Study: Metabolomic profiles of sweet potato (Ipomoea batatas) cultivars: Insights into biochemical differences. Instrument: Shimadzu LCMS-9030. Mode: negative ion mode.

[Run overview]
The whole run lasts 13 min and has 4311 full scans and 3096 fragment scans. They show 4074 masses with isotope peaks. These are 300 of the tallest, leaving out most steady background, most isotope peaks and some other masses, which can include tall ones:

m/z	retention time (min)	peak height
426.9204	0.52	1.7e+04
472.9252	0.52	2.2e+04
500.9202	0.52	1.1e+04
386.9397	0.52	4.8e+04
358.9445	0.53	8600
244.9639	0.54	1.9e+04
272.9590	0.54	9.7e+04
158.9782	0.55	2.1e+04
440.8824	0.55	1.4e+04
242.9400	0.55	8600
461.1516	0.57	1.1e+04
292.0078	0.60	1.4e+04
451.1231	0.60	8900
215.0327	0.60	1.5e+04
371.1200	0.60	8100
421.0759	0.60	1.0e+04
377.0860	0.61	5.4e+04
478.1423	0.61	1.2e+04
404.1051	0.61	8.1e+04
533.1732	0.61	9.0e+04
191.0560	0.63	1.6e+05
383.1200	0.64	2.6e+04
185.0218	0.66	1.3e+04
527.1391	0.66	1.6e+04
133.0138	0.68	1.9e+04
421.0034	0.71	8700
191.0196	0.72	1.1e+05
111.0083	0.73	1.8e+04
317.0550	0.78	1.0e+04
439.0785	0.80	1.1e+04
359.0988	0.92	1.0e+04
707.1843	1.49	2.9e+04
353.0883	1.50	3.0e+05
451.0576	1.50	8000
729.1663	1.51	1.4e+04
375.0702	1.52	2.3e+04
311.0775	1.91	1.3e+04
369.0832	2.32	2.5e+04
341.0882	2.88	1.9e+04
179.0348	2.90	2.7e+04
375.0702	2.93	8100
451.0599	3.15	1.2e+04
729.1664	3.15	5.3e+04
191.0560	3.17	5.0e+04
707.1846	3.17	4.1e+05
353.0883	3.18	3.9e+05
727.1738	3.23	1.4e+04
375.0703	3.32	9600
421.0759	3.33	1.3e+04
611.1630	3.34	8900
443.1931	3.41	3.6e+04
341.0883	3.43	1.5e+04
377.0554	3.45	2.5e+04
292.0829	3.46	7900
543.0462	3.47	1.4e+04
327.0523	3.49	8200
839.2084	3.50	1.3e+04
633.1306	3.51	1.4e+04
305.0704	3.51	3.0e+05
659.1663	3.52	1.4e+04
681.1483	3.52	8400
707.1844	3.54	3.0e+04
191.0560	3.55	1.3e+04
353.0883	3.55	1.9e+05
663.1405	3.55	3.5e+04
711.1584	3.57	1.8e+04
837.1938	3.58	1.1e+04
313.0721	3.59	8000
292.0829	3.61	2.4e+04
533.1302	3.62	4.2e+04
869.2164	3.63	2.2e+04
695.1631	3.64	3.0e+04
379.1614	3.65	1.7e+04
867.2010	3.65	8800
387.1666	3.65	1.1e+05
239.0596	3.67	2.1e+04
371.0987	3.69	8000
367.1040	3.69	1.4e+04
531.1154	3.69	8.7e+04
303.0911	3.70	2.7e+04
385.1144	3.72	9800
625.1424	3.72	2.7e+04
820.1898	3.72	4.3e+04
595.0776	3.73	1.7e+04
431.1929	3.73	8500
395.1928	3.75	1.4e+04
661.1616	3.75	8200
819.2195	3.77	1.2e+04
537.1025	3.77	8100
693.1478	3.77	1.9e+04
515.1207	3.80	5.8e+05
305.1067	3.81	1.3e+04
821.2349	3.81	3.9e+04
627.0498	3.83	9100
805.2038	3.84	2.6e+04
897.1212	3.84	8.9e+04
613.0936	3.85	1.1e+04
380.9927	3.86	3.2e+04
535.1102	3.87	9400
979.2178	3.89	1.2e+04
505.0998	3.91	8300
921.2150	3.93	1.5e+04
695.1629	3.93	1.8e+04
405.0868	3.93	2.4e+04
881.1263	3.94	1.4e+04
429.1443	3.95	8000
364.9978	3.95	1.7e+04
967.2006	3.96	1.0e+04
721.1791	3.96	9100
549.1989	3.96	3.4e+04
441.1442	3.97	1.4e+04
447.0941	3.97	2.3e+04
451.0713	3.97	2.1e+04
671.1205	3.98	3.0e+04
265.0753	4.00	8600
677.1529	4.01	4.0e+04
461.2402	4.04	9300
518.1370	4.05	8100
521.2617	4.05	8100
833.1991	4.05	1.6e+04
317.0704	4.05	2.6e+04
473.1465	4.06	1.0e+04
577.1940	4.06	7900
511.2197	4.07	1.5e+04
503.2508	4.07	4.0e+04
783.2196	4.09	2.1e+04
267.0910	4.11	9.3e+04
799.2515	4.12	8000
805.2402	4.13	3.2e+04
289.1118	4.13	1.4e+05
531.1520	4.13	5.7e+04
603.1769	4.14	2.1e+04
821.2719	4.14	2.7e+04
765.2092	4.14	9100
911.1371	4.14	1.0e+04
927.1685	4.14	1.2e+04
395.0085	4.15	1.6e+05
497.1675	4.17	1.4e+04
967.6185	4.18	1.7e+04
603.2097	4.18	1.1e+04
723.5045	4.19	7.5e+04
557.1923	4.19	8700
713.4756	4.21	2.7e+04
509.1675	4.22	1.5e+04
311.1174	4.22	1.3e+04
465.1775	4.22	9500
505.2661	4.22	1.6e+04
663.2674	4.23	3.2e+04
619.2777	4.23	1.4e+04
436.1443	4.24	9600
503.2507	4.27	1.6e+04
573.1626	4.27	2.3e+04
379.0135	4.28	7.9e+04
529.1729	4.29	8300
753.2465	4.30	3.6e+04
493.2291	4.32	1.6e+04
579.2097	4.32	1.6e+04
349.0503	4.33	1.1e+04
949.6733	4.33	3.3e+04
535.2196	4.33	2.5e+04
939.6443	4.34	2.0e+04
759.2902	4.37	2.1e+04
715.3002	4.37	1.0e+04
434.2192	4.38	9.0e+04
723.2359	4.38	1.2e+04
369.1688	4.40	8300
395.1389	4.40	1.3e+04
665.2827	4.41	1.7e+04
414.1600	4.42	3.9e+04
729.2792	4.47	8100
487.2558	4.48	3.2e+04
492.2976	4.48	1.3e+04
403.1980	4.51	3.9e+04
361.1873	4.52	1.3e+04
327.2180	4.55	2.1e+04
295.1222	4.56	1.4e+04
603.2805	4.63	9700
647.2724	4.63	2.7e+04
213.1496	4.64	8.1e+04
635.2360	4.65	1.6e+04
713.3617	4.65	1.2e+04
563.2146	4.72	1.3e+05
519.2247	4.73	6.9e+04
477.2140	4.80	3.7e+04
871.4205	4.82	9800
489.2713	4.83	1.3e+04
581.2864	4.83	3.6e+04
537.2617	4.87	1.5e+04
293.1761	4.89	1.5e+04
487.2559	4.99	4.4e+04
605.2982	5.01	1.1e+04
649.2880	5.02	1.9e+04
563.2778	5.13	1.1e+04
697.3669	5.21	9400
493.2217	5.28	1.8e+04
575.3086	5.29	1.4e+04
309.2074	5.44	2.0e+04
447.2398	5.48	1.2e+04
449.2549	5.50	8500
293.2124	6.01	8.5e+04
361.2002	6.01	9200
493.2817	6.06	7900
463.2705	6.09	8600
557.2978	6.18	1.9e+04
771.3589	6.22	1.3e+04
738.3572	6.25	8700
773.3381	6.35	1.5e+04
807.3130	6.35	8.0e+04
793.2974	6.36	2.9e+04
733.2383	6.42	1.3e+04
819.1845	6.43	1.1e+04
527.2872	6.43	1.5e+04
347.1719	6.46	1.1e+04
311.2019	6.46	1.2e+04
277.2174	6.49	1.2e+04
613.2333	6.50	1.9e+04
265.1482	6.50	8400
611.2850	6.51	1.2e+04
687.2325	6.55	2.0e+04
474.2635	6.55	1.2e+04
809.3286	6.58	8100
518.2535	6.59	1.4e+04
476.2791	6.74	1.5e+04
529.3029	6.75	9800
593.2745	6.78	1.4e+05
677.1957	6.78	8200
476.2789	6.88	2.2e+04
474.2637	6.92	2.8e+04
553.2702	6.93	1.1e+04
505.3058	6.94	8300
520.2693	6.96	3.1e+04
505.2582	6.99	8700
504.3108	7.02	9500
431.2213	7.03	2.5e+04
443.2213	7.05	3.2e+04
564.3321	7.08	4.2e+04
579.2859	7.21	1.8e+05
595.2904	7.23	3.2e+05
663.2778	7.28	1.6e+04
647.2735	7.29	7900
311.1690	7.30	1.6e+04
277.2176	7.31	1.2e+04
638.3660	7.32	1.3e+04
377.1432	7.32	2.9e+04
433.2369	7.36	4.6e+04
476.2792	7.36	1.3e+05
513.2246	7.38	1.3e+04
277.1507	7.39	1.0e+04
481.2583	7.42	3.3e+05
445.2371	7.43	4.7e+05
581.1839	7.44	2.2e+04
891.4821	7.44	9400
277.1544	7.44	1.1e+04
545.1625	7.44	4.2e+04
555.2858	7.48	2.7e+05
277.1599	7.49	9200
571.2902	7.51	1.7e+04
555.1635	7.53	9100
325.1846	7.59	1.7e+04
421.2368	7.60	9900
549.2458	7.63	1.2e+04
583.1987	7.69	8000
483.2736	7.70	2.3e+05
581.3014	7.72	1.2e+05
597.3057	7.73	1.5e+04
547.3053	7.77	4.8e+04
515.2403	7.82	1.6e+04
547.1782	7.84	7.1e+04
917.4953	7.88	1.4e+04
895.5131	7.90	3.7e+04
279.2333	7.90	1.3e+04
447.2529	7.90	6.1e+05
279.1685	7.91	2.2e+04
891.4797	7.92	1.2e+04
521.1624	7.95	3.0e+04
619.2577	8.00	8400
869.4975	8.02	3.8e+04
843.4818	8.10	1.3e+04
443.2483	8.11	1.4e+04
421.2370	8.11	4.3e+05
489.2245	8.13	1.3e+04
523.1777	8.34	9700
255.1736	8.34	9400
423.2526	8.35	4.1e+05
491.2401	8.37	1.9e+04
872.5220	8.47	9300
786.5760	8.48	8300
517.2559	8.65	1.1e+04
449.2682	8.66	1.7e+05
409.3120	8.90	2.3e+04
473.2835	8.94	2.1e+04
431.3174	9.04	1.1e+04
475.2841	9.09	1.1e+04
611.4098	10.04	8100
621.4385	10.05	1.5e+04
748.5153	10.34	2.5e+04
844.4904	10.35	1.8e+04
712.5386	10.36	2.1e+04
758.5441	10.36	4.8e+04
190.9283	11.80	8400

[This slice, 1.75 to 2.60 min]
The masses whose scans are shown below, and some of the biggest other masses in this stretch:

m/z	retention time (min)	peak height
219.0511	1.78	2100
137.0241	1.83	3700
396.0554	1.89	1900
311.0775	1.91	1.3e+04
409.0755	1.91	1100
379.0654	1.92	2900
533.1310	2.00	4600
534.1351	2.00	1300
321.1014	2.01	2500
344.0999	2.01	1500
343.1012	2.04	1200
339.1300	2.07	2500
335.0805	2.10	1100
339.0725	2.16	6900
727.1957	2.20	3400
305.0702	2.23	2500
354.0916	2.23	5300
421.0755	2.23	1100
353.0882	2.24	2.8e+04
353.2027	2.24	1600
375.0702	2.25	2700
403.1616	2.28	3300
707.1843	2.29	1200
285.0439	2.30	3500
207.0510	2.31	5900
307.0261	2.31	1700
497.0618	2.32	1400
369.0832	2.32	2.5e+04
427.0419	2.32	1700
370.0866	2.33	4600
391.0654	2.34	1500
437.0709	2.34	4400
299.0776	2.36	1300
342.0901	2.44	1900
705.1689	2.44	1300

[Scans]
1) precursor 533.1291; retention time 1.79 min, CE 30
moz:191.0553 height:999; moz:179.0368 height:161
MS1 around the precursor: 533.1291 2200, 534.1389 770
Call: Ion C25H25O13-, likely [M-H]- of C25H26O13; structure open. Confidence 0.99. Likely class: Organooxygen compounds.
Assigned peaks:
  191.0553 C7H11O6-

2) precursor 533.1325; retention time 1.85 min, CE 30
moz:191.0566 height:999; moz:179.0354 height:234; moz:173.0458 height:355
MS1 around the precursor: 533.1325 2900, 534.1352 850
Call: Ion C25H25O13-, likely [M-H]- of C25H26O13; structure open. Confidence 0.99. Likely class: Organooxygen compounds.
Assigned peaks:
  191.0566 C7H11O6-
  179.0354 C9H7O4-
  173.0458 C7H9O5-

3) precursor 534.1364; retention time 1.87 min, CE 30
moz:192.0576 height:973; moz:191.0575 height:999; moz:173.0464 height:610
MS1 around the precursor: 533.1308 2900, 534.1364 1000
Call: Ion formula C25H25O13-; adduct and structure open. The selected precursor is its M+1 isotope peak.

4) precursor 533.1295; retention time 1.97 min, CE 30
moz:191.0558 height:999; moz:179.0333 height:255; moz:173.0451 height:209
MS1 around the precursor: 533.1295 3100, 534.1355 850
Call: Ion C25H25O13-, likely [M-H]- of C25H26O13; structure open. Confidence 0.99. Likely class: Organooxygen compounds.
Assigned peaks:
  191.0558 C7H11O6-
  173.0451 C7H9O5-

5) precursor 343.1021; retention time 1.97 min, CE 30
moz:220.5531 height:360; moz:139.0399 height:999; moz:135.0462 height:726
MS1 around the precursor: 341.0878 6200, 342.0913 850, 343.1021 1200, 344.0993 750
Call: Tentative composition C15H19O9-. This scan alone may not settle the call.

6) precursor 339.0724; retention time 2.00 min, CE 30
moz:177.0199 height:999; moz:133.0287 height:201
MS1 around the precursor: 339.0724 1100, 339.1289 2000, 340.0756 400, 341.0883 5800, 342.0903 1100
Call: Tentatively Esculin, O=c1ccc2cc(OC3OC(CO)C(O)C(O)C3O)c(O)cc2o1 or a related isomer (C15H16O9, [M-H]-). Confidence 0.52. Likely class: Coumarins and derivatives. The spectrum may be mixed.
Assigned peaks:
  177.0199 C9H5O4-
  133.0287 C8H5O2-

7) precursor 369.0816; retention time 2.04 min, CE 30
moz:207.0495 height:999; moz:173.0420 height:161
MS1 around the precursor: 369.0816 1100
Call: Ion formula C16H17O10-; adduct and structure open. This scan alone may not settle the call.

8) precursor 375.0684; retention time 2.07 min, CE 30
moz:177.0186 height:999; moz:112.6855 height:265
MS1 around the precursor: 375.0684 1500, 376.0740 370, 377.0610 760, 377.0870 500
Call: Tentatively Cryptochlorogenic acid, O=C(C=Cc1ccc(O)c(O)c1)OC1C(O)CC(O)(C(=O)O)CC1O or a related isomer (C16H18O9, [M+Na-2H]-). This ion alone may not settle the call. Confidence 0.56.
Assigned peaks:
  177.0186 C9H5O4-

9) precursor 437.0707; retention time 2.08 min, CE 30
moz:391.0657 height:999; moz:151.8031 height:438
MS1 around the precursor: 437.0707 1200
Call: Ion formula C17H18NaO12-; adduct and structure open. This ion alone may not settle the call. Confidence 0.93.
Assigned peaks:
  391.0657 C16H16NaO10-

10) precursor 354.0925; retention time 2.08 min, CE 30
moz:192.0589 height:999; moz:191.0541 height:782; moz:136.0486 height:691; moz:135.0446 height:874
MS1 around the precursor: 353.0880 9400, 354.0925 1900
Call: Ion formula C16H17O9-; adduct and structure open. The selected precursor is its M+1 isotope peak.

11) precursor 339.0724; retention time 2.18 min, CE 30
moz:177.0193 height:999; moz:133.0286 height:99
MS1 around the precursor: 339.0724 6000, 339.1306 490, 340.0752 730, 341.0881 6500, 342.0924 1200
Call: Tentatively Esculin, O=c1ccc2cc(OC3OC(CO)C(O)C(O)C3O)c(O)cc2o1 or a related isomer (C15H16O9, [M-H]-). Confidence 0.52. Likely class: Coumarins and derivatives.
Assigned peaks:
  177.0193 C9H5O4-
  133.0286 C8H5O2-

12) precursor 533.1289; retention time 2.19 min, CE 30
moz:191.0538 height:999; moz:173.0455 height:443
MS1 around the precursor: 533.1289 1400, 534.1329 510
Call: Ion formula C25H25O13-; adduct and structure open. This scan alone may not settle the call. Some main peaks are unassigned, so the spectrum may be mixed.

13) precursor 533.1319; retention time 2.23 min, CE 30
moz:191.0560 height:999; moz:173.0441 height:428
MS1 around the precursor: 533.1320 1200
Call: Ion C25H25O13-, likely [M-H]- of C25H26O13; structure open. Confidence 0.97.
Structure candidates for C25H26O13 [M-H]-, most likely first:
  COc1cc(C(=O)OC2CC(O)(C(=O)O)CC(O)C2OC(=O)C=Cc2ccc(O)c(O)c2)cc(OC)c1O (8%)
  COc1cc(C(=O)OC2CC(O)(C(=O)O)CC(OC(=O)C=Cc3ccc(O)c(O)c3)C2O)cc(OC)c1O (4%)
  none of these (88%)
Assigned peaks:
  191.0560 C7H11O6-

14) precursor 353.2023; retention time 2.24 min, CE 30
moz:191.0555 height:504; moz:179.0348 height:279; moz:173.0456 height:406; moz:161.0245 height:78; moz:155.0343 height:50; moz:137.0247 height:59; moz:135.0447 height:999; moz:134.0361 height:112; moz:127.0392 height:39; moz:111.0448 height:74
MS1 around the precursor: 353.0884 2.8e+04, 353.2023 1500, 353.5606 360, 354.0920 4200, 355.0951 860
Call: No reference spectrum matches. Formula candidates: C16H33O6S- 0.27. The spectrum may be mixed.

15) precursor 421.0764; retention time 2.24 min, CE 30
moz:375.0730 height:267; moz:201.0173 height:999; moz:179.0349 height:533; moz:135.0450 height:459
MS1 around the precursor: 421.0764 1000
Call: Comes out with scan 8, and together they fit one molecule, C16H18O9, as [M+Na-2H]- there and [M-H+HCOONa]- here. The ion is then C17H18NaO11-.
Assigned peaks:
  201.0173 C9H6NaO4-
  179.0349 C9H7O4-
  135.0450 C8H7O2-

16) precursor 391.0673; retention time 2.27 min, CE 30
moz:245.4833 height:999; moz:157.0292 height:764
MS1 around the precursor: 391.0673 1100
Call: Elutes with scan 9, whose fragments include this mass, so it may be a piece formed before the scan. Going by this scan only: Tentative composition C16H16NaO10-. This ion alone may not settle the call. Some main peaks are unassigned, so the spectrum may be mixed.

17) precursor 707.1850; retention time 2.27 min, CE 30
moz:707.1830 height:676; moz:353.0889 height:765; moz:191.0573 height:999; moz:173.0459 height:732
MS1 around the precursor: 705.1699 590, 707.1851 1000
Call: Ion formula C32H35O18-; adduct and structure open. Confidence 1.00. Likely class: Organooxygen compounds.
Assigned peaks:
  707.1830 C32H35O18- precursor
  353.0889 C16H17O9-
  173.0459 C7H9O5-

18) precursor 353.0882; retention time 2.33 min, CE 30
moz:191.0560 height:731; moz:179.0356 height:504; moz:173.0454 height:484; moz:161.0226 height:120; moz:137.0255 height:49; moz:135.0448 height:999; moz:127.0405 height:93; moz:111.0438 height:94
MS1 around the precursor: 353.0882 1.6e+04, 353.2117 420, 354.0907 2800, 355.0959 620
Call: Ion formula C16H17O9-; adduct and structure open. Confidence 1.00. Likely class: Cinnamic acids and derivatives.
Assigned peaks:
  191.0560 C7H11O6-
  179.0356 C9H7O4-
  173.0454 C7H9O5-
  135.0448 C8H7O2-
  127.0405 C6H7O3-

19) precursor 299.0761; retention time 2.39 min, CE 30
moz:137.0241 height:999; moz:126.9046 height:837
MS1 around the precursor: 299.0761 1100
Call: Ion C13H15O8-, likely [M-H]- of C13H16O8; structure open. This scan alone may not settle the call. Confidence 0.74.
Structure candidates for C13H16O8 [M-H]-, most likely first:
  glucosyl salicylate, O=C(OC1OC(CO)C(O)C(O)C1O)c1ccccc1O (10%)
  O=C(O)c1cccc(OC2OC(CO)C(O)C(O)C2O)c1 (3%)
  1-(4-Hydroxybenzoyl)glucose, O=C(OC1OC(CO)C(O)C(O)C1O)c1ccc(O)cc1 (3%)
  none of these (84%)
Assigned peaks:
  137.0241 C7H5O3-

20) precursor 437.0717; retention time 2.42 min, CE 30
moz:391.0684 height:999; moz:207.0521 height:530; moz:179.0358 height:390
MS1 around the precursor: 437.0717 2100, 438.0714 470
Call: Ion formula C17H18NaO12-; adduct and structure open. This ion alone may not settle the call.

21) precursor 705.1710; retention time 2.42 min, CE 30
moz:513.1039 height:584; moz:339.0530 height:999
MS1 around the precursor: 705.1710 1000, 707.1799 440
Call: Tentative composition C32H33O18-. This scan alone may not settle the call.

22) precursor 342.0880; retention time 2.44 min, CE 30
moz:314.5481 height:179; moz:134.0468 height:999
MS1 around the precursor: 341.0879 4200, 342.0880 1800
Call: Likely 5'-methylthioadenosine, CSCC1OC(n2cnc3c(N)ncnc32)C(O)C1O or a close isomer (C11H15N5O3S, [M+HCOO]-). This scan alone may not settle the call. Confidence 0.70.
Assigned peaks:
  134.0468 C5H4N5-

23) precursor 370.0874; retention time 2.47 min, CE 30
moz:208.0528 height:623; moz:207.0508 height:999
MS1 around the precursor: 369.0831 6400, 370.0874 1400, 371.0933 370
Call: Ion C16H17O10-, likely [M-H]- of C16H18O10; structure open. The selected precursor is its M+1 isotope peak. Confidence 0.92.

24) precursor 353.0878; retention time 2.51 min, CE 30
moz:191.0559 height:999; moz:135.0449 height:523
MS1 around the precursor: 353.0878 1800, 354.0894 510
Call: [M-H]- of C16H18O9, probably Chlorogenic Acid, O=C(C=Cc1ccc(O)c(O)c1)OC1CC(O)(C(=O)O)CC(O)C1O. Confidence 0.84. Likely class: Cinnamic acids and derivatives.
Structure candidates for C16H18O9 [M-H]-, most likely first:
  Chlorogenic Acid, O=C(C=Cc1ccc(O)c(O)c1)OC1CC(O)(C(=O)O)CC(O)C1O (84%)
  Cryptochlorogenic acid, O=C(C=Cc1ccc(O)c(O)c1)OC1C(O)CC(O)(C(=O)O)CC1O (4%)
  none of these (12%)
Assigned peaks:
  191.0559 C7H11O6- quinate
  135.0449 C8H7O2- from *C=Cc1ccc(O)c(O)c1

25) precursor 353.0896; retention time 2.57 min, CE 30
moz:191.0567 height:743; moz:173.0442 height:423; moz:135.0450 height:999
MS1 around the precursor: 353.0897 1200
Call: [M-H]- of C16H18O9: Chlorogenic Acid, O=C(C=Cc1ccc(O)c(O)c1)OC1CC(O)(C(=O)O)CC(O)C1O, or an isomer much like it. Confidence 0.94.
Structure candidates for C16H18O9 [M-H]-, most likely first:
  Chlorogenic Acid, O=C(C=Cc1ccc(O)c(O)c1)OC1CC(O)(C(=O)O)CC(O)C1O (46%)
  Cryptochlorogenic acid, O=C(C=Cc1ccc(O)c(O)c1)OC1C(O)CC(O)(C(=O)O)CC1O (12%)
  none of these (42%)
Assigned peaks:
  191.0567 C7H11O6-
  135.0450 C8H7O2-

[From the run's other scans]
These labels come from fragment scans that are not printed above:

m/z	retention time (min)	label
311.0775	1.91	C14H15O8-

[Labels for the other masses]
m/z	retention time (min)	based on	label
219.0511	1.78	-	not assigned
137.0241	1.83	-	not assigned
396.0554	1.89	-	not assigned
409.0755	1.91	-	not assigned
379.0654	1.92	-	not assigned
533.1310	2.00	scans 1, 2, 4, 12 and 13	probably C25H26O13 [M-H]-
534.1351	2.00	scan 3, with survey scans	probably an isotope peak of 533.1310
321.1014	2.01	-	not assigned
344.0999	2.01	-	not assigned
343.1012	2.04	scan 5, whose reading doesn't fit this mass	not assigned
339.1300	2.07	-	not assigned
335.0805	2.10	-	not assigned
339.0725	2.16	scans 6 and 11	tentatively Esculin or an isomer, C15H16O9 [M-H]- (the spectrum may be mixed)
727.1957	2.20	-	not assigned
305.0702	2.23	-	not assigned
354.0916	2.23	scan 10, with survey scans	probably an isotope peak of 353.0882
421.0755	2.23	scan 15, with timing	probably [M-H+HCOONa]- of the molecule that gives 375.0702 (tentatively Cryptochlorogenic acid or an isomer)
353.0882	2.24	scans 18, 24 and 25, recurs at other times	likely Chlorogenic Acid, C16H18O9 [M-H]- (perhaps background, or a peak's tail)
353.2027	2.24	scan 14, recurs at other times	not assigned (perhaps background, or a peak's tail)
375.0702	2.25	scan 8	tentatively Cryptochlorogenic acid or an isomer, C16H18O9 [M+Na-2H]-
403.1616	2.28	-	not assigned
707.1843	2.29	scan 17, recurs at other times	C32H35O18- (perhaps background, or a peak's tail)
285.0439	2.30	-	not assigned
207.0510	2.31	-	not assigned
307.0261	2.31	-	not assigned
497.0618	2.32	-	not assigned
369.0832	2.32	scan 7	probably C16H17O10-
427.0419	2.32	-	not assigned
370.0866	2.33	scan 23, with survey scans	probably an isotope peak of 369.0832
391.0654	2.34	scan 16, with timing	C16H16NaO10-, probably an in-source fragment of the molecule that gives 437.0709 (C17H18NaO12-)
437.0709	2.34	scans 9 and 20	probably C17H18NaO12-
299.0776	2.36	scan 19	probably C13H16O8 [M-H]-
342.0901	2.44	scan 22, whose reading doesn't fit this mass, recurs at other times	not assigned (perhaps background, or a peak's tail)
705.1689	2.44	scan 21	tentatively C32H33O18-

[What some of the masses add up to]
- At 2.25 min, 2 masses probably come from one molecule, tentatively Cryptochlorogenic acid or an isomer (C16H18O9): 375.0702 [M+Na-2H]- and 421.0755 [M-H+HCOONa]-.